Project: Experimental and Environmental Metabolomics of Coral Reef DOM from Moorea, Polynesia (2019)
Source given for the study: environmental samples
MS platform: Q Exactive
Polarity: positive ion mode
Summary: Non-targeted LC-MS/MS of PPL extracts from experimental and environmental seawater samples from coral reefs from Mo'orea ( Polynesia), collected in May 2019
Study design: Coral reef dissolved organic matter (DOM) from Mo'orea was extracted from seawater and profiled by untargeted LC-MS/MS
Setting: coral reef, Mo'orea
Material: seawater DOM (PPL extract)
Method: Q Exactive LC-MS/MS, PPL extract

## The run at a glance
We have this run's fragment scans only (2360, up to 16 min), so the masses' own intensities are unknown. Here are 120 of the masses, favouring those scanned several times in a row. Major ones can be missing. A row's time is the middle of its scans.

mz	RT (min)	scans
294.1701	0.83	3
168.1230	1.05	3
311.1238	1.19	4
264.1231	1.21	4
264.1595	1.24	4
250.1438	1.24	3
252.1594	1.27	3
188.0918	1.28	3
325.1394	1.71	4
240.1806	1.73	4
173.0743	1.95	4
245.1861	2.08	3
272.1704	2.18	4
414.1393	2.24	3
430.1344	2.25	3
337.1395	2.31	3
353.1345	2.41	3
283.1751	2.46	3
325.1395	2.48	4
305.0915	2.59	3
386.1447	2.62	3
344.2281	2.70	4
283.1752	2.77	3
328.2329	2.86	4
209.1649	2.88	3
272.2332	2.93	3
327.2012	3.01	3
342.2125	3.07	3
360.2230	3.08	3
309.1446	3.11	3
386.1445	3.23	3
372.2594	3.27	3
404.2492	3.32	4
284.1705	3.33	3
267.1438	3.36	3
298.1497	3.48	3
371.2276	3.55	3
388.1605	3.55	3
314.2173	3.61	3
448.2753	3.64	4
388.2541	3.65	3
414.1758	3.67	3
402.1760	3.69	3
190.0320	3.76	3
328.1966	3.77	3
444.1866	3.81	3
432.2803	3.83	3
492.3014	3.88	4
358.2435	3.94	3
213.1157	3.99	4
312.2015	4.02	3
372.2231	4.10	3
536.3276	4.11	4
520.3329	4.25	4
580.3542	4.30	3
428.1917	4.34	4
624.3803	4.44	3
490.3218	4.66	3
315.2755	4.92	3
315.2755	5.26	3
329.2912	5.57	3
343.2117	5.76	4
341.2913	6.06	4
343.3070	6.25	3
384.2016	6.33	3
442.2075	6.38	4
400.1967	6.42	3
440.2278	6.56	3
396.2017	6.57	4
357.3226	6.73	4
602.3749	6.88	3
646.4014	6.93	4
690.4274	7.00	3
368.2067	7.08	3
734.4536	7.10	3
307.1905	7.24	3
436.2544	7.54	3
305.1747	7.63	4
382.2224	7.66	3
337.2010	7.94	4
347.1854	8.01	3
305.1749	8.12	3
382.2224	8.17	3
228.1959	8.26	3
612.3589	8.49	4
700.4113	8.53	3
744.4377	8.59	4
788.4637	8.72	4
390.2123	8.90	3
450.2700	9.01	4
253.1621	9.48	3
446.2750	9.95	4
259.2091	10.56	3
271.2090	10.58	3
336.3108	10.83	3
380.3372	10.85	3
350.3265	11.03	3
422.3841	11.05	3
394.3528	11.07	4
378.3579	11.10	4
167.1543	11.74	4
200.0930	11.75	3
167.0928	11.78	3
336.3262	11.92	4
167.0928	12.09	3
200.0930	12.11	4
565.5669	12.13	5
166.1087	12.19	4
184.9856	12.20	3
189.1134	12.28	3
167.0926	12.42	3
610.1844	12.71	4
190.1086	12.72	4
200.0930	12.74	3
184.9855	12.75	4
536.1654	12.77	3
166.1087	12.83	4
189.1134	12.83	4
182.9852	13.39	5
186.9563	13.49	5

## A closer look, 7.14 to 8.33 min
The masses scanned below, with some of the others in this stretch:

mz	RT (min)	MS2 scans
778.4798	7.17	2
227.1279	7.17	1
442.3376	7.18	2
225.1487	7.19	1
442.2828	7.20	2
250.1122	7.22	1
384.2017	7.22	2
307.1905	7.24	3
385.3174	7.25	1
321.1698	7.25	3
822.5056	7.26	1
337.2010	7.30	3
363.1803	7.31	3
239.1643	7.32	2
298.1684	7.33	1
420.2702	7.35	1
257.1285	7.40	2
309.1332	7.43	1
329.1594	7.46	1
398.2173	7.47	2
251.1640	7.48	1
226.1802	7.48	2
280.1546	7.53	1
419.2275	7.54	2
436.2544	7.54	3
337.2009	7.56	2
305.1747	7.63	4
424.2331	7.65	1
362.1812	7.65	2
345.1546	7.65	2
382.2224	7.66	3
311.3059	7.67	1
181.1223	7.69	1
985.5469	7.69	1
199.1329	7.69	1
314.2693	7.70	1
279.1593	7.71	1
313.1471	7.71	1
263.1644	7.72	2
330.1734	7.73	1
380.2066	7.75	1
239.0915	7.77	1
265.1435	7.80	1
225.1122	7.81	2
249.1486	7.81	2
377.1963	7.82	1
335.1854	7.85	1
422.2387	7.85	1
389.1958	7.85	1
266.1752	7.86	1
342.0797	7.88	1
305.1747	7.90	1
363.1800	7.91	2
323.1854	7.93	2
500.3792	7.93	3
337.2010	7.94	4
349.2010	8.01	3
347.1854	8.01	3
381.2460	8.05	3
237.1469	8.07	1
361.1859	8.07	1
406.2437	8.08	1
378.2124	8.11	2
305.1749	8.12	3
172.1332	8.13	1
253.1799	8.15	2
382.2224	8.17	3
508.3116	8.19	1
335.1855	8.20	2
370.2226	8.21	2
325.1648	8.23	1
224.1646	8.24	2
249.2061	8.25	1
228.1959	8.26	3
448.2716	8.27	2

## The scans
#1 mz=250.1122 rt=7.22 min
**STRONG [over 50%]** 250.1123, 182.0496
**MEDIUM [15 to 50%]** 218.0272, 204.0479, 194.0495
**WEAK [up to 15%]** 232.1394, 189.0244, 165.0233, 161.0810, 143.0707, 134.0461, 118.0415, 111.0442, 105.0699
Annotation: Tentatively N-(3-methylbut-2-enyl)-2-methylsulfanyl-7H-purin-6-amine, CSc1nc(NCC=C(C)C)c2[nH]cnc2n1 (C11H15N5S, [M+H]+). Estimated probability 0.60.
Chance of each structure for C11H15N5S [M+H]+:
  N-(3-methylbut-2-enyl)-2-methylsulfanyl-7H-purin-6-amine, CSc1nc(NCC=C(C)C)c2[nH]cnc2n1 (0.60)
  other (0.40)
Annotated peaks:
  250.1123 precursor
  194.0495 C7H8N5S+ loss of C4H8
  182.0496 C6H8N5S+ loss of C5H8
  134.0461 C5H4N5+

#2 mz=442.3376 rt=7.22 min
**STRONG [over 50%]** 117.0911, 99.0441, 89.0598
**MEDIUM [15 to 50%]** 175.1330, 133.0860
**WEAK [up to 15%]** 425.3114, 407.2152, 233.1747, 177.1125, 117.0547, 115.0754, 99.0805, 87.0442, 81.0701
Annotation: Tentatively PPG (7), CC(O)COC(C)COC(C)COC(C)COC(C)COC(C)COC(C)CO or a related isomer (C21H44O8, [M+NH4]+). Estimated probability 0.56.
Annotated peaks:
  425.3114 C21H45O8+ loss of NH3
  233.1747 C12H25O4+
  177.1125 C8H17O4+
  175.1330 C9H19O3+
  133.0860 C6H13O3+
  117.0911 C6H13O2+
  117.0547 C5H9O3+
  115.0754 C6H11O2+
  99.0805 C6H11O+
  99.0441 C5H7O2+
  89.0598 C4H9O2+
  87.0442 C4H7O2+
  81.0701 C6H9+

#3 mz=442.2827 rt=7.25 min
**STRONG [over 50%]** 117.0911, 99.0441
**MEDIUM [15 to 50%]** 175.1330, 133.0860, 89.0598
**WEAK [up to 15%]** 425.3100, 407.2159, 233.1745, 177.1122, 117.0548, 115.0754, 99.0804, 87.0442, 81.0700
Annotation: Small ions: 133.0860 C6H13O3+, 117.0911 C6H13O2+, 117.0548 C5H9O3+, 115.0754 C6H11O2+, 99.0804 C6H11O+, 99.0441 C5H7O2+, 89.0598 C4H9O2+, 87.0442 C4H7O2+, 81.0700 C6H9+. Possible markers: 133.0860 (polyethylene glycol unit), 89.0598 (polyethylene glycol unit). Tentative formulas, best first: C20H44NO7S+, score 0.09.

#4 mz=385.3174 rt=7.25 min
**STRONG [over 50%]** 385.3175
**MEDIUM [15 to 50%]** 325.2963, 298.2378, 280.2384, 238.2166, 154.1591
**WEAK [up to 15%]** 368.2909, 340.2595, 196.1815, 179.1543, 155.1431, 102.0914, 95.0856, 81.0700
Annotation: Tentative composition C20H41N4O3+. Estimated probability 0.76.
Annotated peaks:
  385.3175 precursor
  368.2909 C20H38N3O3+ loss of NH3
  340.2595 C18H34N3O3+ loss of C2H7N
  325.2963 C18H37N4O+ loss of C2H4O2
  298.2378 C17H32NO3+ loss of C3H9N3
  280.2384 C16H30N3O+
  238.2166 C15H28NO+
  196.1815 C11H22N3+
  179.1543 C11H19N2+
  155.1431 C10H19O+
  154.1591 C10H20N+
  102.0914 C5H12NO+
  95.0856 C7H11+
  81.0700 C6H9+

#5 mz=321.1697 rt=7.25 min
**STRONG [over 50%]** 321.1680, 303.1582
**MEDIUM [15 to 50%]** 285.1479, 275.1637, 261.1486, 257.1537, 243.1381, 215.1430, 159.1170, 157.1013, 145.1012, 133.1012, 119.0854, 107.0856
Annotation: C18H25O5+; most likely C18H24O5 as [M+H]+. No structure assigned. Estimated probability 0.91.
Annotated peaks:
  321.1680 precursor
  285.1479 C18H21O3+ loss of 2 H2O
  275.1637 C17H23O3+ loss of CH2O2
  261.1486 C16H21O3+ loss of C2H4O2
  257.1537 C17H21O2+ loss of CH2O2 + H2O
  243.1381 C16H19O2+ loss of C2H6O3
  215.1430 C15H19O+
  159.1170 C12H15+
  157.1013 C12H13+
  145.1012 C11H13+
  133.1012 C10H13+
  119.0854 C9H11+
  107.0856 C8H11+

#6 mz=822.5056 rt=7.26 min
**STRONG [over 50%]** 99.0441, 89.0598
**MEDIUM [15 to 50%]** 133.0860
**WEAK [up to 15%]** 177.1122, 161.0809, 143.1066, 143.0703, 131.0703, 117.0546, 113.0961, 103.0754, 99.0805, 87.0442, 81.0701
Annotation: C37H76NO18+; most likely C37H72O18 as [M+NH4]+. No structure assigned. Estimated probability 0.90.
Annotated peaks:
  177.1122 C8H17O4+
  161.0809 C7H13O4+
  133.0860 C6H13O3+
  117.0546 C5H9O3+
  99.0805 C6H11O+
  99.0441 C5H7O2+
  89.0598 C4H9O2+
  87.0442 C4H7O2+

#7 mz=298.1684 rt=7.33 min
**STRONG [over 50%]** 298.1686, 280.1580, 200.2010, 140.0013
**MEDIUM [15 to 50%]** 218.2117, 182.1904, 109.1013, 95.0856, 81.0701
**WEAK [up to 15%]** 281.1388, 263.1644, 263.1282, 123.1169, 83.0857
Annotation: C12H28NO5S+; most likely C12H27NO5S as [M+H]+. No structure assigned. Estimated probability 0.87.
Annotated peaks:
  298.1686 precursor
  280.1580 C12H26NO4S+ loss of H2O
  218.2117 C12H28NO2+ loss of SO3
  200.2010 C12H26NO+ loss of H2O4S
  140.0013 C2H6NO4S+
  123.1169 C9H15+
  109.1013 C8H13+
  95.0856 C7H11+
  83.0857 C6H11+
  81.0701 C6H9+

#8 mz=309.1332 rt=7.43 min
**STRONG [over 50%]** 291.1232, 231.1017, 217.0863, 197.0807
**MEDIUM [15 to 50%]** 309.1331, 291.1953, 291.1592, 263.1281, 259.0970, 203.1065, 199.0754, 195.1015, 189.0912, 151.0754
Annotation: C16H21O6+; most likely C16H20O6 as [M+H]+. No structure assigned. Estimated probability 0.81.
Chance of each structure for C16H20O6 [M+H]+:
  COC1=C(OC)C(=O)C(CC=C(C)CCC(=O)O)=C(C)C1=O (0.10)
  COC1=C(OC)C(=O)C(CCC2(C)CCC(=O)O2)=C(C)C1=O (0.07)
  COCC12C(=O)C(OC)=CC(=O)C1CC=C(C)C2CC(=O)O (0.05)
  other (0.78)
Annotated peaks:
  309.1331 precursor
  291.1232 C16H19O5+ loss of H2O
  263.1281 C15H19O4+ loss of CH2O2
  259.0970 C15H15O4+
  231.1017 C14H15O3+ loss of C2H6O3
  217.0863 C13H13O3+ loss of C3H8O3
  203.1065 C13H15O2+
  199.0754 C13H11O2+
  197.0807 C10H13O4+
  195.1015 C11H15O3+
  189.0912 C12H13O2+
  151.0754 C9H11O2+

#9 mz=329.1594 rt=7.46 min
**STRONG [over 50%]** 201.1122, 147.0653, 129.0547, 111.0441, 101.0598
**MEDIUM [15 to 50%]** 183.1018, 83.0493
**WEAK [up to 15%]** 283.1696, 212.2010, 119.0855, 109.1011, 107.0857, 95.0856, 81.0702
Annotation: The ion is C16H25O7+. Estimated probability 0.99.
Chance of each structure for C16H26O8 [M+H-H2O]+:
  6-[4-(5-carboxypentanoyloxy)butoxy]-6-oxohexanoic acid, O=C(O)CCCCC(=O)OCCCCOC(=O)CCCCC(=O)O (0.16)
  6-[3-(5-carboxypentanoyloxy)butoxy]-6-oxohexanoic acid, CC(CCOC(=O)CCCCC(=O)O)OC(=O)CCCCC(=O)O (0.12)
  CC(COC(=O)CCCCC(=O)O)COC(=O)CCCCC(=O)O (0.12)
  other (0.60)
Annotated peaks:
  201.1122 C10H17O4+
  183.1018 C10H15O3+
  147.0653 C6H11O4+
  129.0547 C6H9O3+
  119.0855 C9H11+
  111.0441 C6H7O2+
  109.1011 C8H13+
  107.0857 C8H11+
  101.0598 C5H9O2+
  95.0856 C7H11+
  83.0493 C5H7O+
  81.0702 C6H9+

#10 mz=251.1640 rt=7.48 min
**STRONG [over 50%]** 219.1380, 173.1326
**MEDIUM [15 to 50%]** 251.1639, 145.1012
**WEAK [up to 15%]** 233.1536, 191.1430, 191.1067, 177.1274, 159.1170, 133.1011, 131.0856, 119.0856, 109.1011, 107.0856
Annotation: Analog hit: Methyl jasmonate | CCC=CCC1C(=O)CCC1CC(=O)OC | [M+H]+ | delta +26.0157 | +C2H2. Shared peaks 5, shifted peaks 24. Ion C15H23O3+, neutral C15H22O3. Most simply C2H2 more (two carbons and a double bond), position undetermined. The scaffold is a hypothesis.
Annotated peaks:
  251.1639 precursor
  233.1536 C15H21O2+ loss of H2O
  219.1380 C14H19O2+ loss of CH4O
  191.1430 C13H19O+ loss of C2H4O2
  191.1067 C12H15O2+ loss of C3H8O
  177.1274 C12H17O+ loss of C3H6O2
  173.1326 C13H17+ loss of C2H6O3
  159.1170 C12H15+ loss of C3H8O3
  145.1012 C11H13+
  133.1011 C10H13+
  131.0856 C10H11+
  119.0856 C9H11+
  109.1011 C8H13+
  107.0856 C8H11+

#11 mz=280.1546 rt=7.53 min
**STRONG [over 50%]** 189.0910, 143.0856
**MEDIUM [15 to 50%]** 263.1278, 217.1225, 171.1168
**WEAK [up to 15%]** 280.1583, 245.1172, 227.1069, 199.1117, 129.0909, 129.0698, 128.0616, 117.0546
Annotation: C15H22NO4+; most likely C15H18O4 as [M+NH4]+. No structure assigned. Estimated probability 0.99.
Annotated peaks:
  263.1278 C15H19O4+ loss of NH3
  245.1172 C15H17O3+ loss of H2O + NH3
  217.1225 C14H17O2+ loss of CH5NO2
  199.1117 C14H15O+
  189.0910 C12H13O2+ loss of C3H9NO2
  171.1168 C13H15+
  143.0856 C11H11+

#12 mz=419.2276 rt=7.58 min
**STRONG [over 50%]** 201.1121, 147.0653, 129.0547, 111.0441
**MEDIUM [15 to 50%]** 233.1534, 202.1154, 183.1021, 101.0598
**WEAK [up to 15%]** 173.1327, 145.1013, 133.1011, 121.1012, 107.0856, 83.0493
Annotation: Tentatively (AA-BD)2 linear, O=C(O)CCCCC(=O)OCCCCOC(=O)CCCCC(=O)OCCCCO (C20H34O9, [M+H]+). Estimated probability 0.58.
Chance of each structure for C20H34O9 [M+H]+:
  (AA-BD)2 linear, O=C(O)CCCCC(=O)OCCCCOC(=O)CCCCC(=O)OCCCCO (0.58)
  other (0.42)
Annotated peaks:
  201.1121 C10H17O4+
  183.1021 C10H15O3+
  173.1327 C13H17+
  147.0653 C6H11O4+
  145.1013 C11H13+
  133.1011 C10H13+
  129.0547 C6H9O3+
  121.1012 C9H13+
  111.0441 C6H7O2+
  107.0856 C8H11+
  101.0598 C5H9O2+
  83.0493 C5H7O+

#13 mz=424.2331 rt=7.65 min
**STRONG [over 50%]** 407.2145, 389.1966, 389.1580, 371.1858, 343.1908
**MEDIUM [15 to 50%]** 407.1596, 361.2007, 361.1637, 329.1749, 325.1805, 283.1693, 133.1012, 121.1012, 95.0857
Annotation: C22H34NO7+; most likely C22H30O7 as [M+NH4]+. No structure assigned. Estimated probability 0.96.
Annotated peaks:
  389.1966 C22H29O6+ loss of H2O + NH3
  371.1858 C22H27O5+ loss of 2 H2O + NH3
  361.2007 C21H29O5+ loss of CH5NO2
  361.1637 C20H25O6+
  343.1908 C21H27O4+
  329.1749 C20H25O4+
  325.1805 C21H25O3+
  283.1693 C19H23O2+
  133.1012 C10H13+
  121.1012 C9H13+
  95.0857 C7H11+

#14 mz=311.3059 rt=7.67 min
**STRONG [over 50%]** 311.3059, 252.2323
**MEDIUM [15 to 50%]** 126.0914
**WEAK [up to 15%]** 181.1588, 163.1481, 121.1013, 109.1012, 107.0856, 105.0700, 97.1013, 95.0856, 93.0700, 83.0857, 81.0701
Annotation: The ion is C19H39N2O+. Estimated probability 1.00.
Annotated peaks:
  311.3059 precursor
  252.2323 C16H30NO+ loss of C3H9N
  126.0914 C7H12NO+
  97.1013 C7H13+

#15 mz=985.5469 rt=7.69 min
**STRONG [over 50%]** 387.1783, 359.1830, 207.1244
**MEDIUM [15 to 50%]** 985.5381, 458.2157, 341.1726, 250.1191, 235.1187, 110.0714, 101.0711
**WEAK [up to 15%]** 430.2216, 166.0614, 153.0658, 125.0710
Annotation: Small ions: 153.0658 C7H9N2O2+, 125.0710 C6H9N2O+, 110.0714 C5H8N3+, 101.0711 C4H9N2O+. Possible markers: 110.0714 (histidine immonium).

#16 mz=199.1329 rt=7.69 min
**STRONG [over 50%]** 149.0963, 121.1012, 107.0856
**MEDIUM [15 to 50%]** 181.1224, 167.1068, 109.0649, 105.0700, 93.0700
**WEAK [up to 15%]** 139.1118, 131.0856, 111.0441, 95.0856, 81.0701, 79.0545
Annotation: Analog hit: Methyl jasmonate | CCC=CCC1C(=O)CCC1CC(=O)OC | [M+H]+ | delta -26.0157 | -C2H2. (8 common, 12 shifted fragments) So [M+H]+ of C11H18O3. The link is tentative.
Annotated peaks:
  181.1224 C11H17O2+ loss of H2O
  167.1068 C10H15O2+ loss of CH4O
  149.0963 C10H13O+
  139.1118 C9H15O+ loss of C2H4O2
  131.0856 C10H11+
  121.1012 C9H13+ loss of C2H6O3
  111.0441 C6H7O2+ loss of C5H12O
  109.0649 C7H9O+ loss of C4H10O2
  107.0856 C8H11+ loss of C3H8O3
  105.0700 C8H9+
  95.0856 C7H11+
  93.0700 C7H9+
  81.0701 C6H9+
  79.0545 C6H7+

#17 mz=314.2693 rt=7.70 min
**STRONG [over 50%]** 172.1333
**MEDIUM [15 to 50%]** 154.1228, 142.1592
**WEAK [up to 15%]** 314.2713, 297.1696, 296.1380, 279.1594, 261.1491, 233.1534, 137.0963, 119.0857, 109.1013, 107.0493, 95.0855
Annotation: The ion is C18H36NO3+. Estimated probability 0.99.
Annotated peaks:
  314.2713 precursor
  172.1333 C9H18NO2+
  154.1228 C9H16NO+
  142.1592 C9H20N+
  109.1013 C8H13+

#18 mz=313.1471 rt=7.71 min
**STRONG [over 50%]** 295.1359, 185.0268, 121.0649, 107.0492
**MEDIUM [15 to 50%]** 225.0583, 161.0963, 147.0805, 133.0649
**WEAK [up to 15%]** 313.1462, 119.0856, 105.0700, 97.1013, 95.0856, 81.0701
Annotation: The ion is C16H25O4S+. Estimated probability 0.98.
Annotated peaks:
  313.1462 precursor
  295.1359 C16H23O3S+ loss of H2O
  225.0583 C11H13O3S+ loss of C5H12O
  185.0268 C8H9O3S+
  161.0963 C11H13O+
  147.0805 C10H11O+
  133.0649 C9H9O+
  121.0649 C8H9O+
  119.0856 C9H11+
  107.0492 C7H7O+
  105.0700 C8H9+
  97.1013 C7H13+
  95.0856 C7H11+
  81.0701 C6H9+

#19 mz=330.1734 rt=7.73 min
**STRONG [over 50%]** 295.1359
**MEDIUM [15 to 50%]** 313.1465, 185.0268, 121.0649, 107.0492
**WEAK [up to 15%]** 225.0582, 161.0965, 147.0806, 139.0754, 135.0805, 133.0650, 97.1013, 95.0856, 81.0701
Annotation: C16H28NO4S+; most likely C16H24O4S as [M+NH4]+. No structure assigned. Estimated probability 0.98.
Annotated peaks:
  313.1465 C16H25O4S+ loss of NH3
  295.1359 C16H23O3S+ loss of H2O + NH3
  185.0268 C8H9O3S+
  161.0965 C11H13O+
  147.0806 C10H11O+
  139.0754 C8H11O2+
  135.0805 C9H11O+
  133.0650 C9H9O+
  121.0649 C8H9O+
  107.0492 C7H7O+
  97.1013 C7H13+
  95.0856 C7H11+
  81.0701 C6H9+

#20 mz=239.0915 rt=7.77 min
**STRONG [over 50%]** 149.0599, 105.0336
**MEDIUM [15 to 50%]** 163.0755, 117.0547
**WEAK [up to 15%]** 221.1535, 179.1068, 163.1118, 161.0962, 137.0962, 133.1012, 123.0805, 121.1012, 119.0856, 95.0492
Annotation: C12H15O5+; most likely C12H14O5 as [M+H]+. No structure assigned. Estimated probability 0.97. Class: Benzene and substituted derivatives.
Annotated peaks:
  163.0755 C10H11O2+ loss of C2H4O3
  161.0962 C11H13O+ loss of CH2O4
  149.0599 C9H9O2+ loss of C3H6O3
  137.0962 C9H13O+
  133.1012 C10H13+
  123.0805 C8H11O+
  121.1012 C9H13+
  119.0856 C9H11+
  117.0547 C5H9O3+
  105.0336 C7H5O+
  95.0492 C6H7O+

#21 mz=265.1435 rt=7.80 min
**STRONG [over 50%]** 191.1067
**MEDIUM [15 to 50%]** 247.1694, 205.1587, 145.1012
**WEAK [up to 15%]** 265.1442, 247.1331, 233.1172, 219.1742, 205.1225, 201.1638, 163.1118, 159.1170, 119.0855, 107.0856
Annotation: C15H21O4+; most likely C15H20O4 as [M+H]+. No structure assigned. Estimated probability 0.72.
Annotated peaks:
  265.1442 precursor
  247.1331 C15H19O3+ loss of H2O
  233.1172 C14H17O3+ loss of CH4O
  205.1225 C13H17O2+ loss of C2H4O2
  191.1067 C12H15O2+ loss of C3H6O2
  163.1118 C11H15O+
  159.1170 C12H15+
  145.1012 C11H13+
  119.0855 C9H11+
  107.0856 C8H11+

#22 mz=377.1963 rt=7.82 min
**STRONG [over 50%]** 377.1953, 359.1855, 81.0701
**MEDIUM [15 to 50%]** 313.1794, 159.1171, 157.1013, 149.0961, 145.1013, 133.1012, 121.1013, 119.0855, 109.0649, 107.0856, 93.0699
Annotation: The ion is C21H29O6+. Estimated probability 1.00. Class: Prenol lipids.
Annotated peaks:
  377.1953 precursor
  359.1855 C21H27O5+ loss of H2O
  313.1794 C20H25O3+ loss of CH2O2 + H2O
  159.1171 C12H15+
  157.1013 C12H13+
  149.0961 C10H13O+
  145.1013 C11H13+
  133.1012 C10H13+
  121.1013 C9H13+
  119.0855 C9H11+
  109.0649 C7H9O+
  107.0856 C8H11+
  93.0699 C7H9+
  81.0701 C6H9+

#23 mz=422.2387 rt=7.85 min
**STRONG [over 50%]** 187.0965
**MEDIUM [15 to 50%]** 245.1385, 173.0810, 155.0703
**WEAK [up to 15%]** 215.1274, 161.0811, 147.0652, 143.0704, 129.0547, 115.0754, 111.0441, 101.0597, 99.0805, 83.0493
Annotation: C19H36NO9+; most likely C19H32O9 as [M+NH4]+. No structure assigned. Estimated probability 0.98.
Annotated peaks:
  245.1385 C12H21O5+
  187.0965 C9H15O4+
  173.0810 C8H13O4+
  155.0703 C8H11O3+
  143.0704 C7H11O3+
  129.0547 C6H9O3+
  111.0441 C6H7O2+
  101.0597 C5H9O2+

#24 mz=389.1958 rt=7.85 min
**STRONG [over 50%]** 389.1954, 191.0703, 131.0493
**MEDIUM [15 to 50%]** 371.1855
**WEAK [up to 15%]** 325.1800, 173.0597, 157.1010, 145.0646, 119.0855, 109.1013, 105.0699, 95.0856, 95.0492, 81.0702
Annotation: The ion is C22H29O6+. Estimated probability 1.00.
Annotated peaks:
  389.1954 precursor
  371.1855 C22H27O5+ loss of H2O
  325.1800 C21H25O3+ loss of CH2O2 + H2O
  191.0703 C11H11O3+
  173.0597 C11H9O2+
  157.1010 C12H13+
  145.0646 C10H9O+
  131.0493 C9H7O+
  119.0855 C9H11+
  109.1013 C8H13+
  105.0699 C8H9+
  95.0856 C7H11+
  95.0492 C6H7O+
  81.0702 C6H9+

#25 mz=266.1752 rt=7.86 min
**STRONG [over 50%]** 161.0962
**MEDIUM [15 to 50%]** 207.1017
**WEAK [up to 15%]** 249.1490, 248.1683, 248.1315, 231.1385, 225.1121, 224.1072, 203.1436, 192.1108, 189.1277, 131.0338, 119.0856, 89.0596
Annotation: The ion is C15H24NO3+. Estimated probability 1.00.
Annotated peaks:
  249.1490 C15H21O3+ loss of NH3
  231.1385 C15H19O2+ loss of H2O + NH3
  207.1017 C12H15O3+ loss of C3H9N
  203.1436 C14H19O+ loss of CH5NO2
  161.0962 C11H13O+
  119.0856 C9H11+

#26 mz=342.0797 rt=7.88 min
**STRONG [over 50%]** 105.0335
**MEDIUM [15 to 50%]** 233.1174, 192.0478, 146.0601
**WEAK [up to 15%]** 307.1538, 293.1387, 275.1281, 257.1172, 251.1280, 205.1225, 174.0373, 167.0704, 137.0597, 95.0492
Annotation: Small ions: 137.0597 C8H9O2+, 95.0492 C6H7O+. Tentative formulas, best first: C18H16NO4S+, score 0.32.

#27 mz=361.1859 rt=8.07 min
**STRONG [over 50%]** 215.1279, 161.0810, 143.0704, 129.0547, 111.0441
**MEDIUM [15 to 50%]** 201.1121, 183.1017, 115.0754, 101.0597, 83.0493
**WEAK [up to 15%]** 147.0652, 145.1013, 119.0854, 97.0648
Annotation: C17H29O8+; most likely C17H28O8 as [M+H]+. No structure assigned. Estimated probability 0.97.
Annotated peaks:
  215.1279 C11H19O4+
  201.1121 C10H17O4+
  183.1017 C10H15O3+
  161.0810 C7H13O4+
  147.0652 C6H11O4+
  143.0704 C7H11O3+
  129.0547 C6H9O3+
  115.0754 C6H11O2+
  111.0441 C6H7O2+
  101.0597 C5H9O2+
  97.0648 C6H9O+
  83.0493 C5H7O+

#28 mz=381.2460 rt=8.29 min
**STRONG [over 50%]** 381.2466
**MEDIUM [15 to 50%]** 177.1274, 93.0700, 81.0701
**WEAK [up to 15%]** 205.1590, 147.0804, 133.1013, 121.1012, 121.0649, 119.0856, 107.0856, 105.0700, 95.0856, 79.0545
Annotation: Tentative formulas, best first: C22H37O3S+, score 0.54. Assuming C22H37O3S+: peaks explained: 205.1590 C14H21O+, 177.1274 C12H17O+, 147.0804 C10H11O+, 133.1013 C10H13+, 121.1012 C9H13+, 121.0649 C8H9O+, 119.0856 C9H11+, 107.0856 C8H11+, 105.0700 C8H9+, 95.0856 C7H11+, 93.0700 C7H9+, 81.0701 C6H9+, 79.0545 C6H7+.

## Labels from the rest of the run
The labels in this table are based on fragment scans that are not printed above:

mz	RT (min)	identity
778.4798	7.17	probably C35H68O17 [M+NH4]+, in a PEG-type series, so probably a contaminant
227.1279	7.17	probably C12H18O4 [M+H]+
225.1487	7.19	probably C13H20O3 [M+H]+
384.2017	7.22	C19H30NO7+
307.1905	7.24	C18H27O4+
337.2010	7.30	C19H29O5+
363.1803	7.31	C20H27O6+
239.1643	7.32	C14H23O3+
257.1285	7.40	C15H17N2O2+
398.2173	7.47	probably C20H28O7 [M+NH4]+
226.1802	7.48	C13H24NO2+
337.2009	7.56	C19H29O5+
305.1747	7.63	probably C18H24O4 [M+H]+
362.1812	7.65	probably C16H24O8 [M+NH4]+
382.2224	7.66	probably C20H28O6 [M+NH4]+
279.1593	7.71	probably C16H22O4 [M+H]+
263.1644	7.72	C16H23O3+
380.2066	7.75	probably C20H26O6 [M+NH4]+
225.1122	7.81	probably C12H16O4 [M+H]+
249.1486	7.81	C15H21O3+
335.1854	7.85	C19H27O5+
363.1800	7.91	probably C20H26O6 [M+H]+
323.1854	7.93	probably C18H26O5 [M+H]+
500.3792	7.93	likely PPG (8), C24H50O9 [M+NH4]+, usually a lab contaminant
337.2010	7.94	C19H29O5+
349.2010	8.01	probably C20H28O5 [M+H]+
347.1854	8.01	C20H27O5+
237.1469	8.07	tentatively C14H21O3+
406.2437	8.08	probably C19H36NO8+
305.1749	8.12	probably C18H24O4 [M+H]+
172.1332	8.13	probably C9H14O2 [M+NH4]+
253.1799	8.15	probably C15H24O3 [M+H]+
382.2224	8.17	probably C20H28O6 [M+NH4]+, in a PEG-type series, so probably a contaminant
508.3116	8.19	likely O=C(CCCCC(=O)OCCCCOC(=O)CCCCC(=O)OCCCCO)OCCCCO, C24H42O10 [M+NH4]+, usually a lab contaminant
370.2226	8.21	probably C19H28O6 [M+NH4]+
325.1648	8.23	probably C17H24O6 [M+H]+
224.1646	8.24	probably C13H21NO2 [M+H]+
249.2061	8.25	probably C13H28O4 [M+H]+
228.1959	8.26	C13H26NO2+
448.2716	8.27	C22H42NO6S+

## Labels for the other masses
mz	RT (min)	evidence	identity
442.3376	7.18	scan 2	tentatively PPG (7) or an isomer, C21H44O8 [M+NH4]+, usually a lab contaminant
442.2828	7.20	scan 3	unknown
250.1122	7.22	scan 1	tentatively N-(3-methylbut-2-enyl)-2-methylsulfanyl-7H-purin-6-amine, C11H15N5S [M+H]+
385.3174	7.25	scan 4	tentatively C20H41N4O3+
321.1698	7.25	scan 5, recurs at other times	probably C18H24O5 [M+H]+ (perhaps background, or a peak's tail)
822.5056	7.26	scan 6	probably C37H72O18 [M+NH4]+, in a PEG-type series, so probably a contaminant
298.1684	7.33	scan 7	probably C12H27NO5S [M+H]+
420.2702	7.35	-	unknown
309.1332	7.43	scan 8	probably C16H20O6 [M+H]+
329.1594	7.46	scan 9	C16H25O7+
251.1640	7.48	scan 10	probably C15H22O3 [M+H]+
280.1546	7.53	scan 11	probably C15H18O4 [M+NH4]+
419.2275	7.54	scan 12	tentatively (AA-BD)2 linear, C20H34O9 [M+H]+, usually a lab contaminant
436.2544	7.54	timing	probably [M+NH4]+ of the molecule that gives 419.2275 (tentatively (AA-BD)2 linear), usually a lab contaminant
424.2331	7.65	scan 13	probably C22H30O7 [M+NH4]+
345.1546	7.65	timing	probably [M+H]+ of the molecule that gives 362.1812 (C16H24O8)
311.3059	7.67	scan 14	C19H39N2O+
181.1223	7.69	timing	probably [M+H-H2O]+ of the molecule that gives 199.1329 (C11H18O3)
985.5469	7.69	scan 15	unknown
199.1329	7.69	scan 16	probably C11H18O3 [M+H]+
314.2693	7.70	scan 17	C18H36NO3+
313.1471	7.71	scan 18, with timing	probably [M+H]+ of the molecule that gives 330.1734 (C16H24O4S)
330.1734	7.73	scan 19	probably C16H24O4S [M+NH4]+
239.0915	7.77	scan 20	probably C12H14O5 [M+H]+
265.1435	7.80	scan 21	probably C15H20O4 [M+H]+
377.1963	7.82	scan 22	C21H29O6+
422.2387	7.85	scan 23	probably C19H32O9 [M+NH4]+
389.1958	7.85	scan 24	C22H29O6+
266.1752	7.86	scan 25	C15H24NO3+
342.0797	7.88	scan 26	unknown
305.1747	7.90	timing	probably [M+H-H2O]+ of the molecule that gives 323.1854 (C18H26O5)
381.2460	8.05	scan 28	unknown
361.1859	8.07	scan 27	probably C17H28O8 [M+H]+
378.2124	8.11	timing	probably [M+NH4]+ of the molecule that gives 361.1859 (C17H28O8)
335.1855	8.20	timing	probably [M+H-H2O]+ of the molecule that gives 370.2226 (C19H28O6)

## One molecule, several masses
- At 7.54 min, 2 masses probably come from one molecule, tentatively (AA-BD)2 linear (C20H34O9), usually a lab contaminant: 419.2275 [M+H]+ and 436.2544 [M+NH4]+.
- At 7.65 min, 2 masses probably come from one molecule, C16H24O8: 362.1812 [M+NH4]+ and 345.1546 [M+H]+.
- At 7.69 min, 2 masses probably come from one molecule, C11H18O3: 199.1329 [M+H]+ and 181.1223 [M+H-H2O]+.
- At 7.73 min, 2 masses probably come from one molecule, C16H24O4S: 330.1734 [M+NH4]+ and 313.1471 [M+H]+.
- At 7.93 min, 2 masses probably come from one molecule, C18H26O5: 323.1854 [M+H]+ and 305.1747 [M+H-H2O]+.
- At 8.07 min, 2 masses probably come from one molecule, C17H28O8: 361.1859 [M+H]+ and 378.2124 [M+NH4]+.
- At 8.21 min, 2 masses probably come from one molecule, C19H28O6: 370.2226 [M+NH4]+ and 335.1855 [M+H-H2O]+.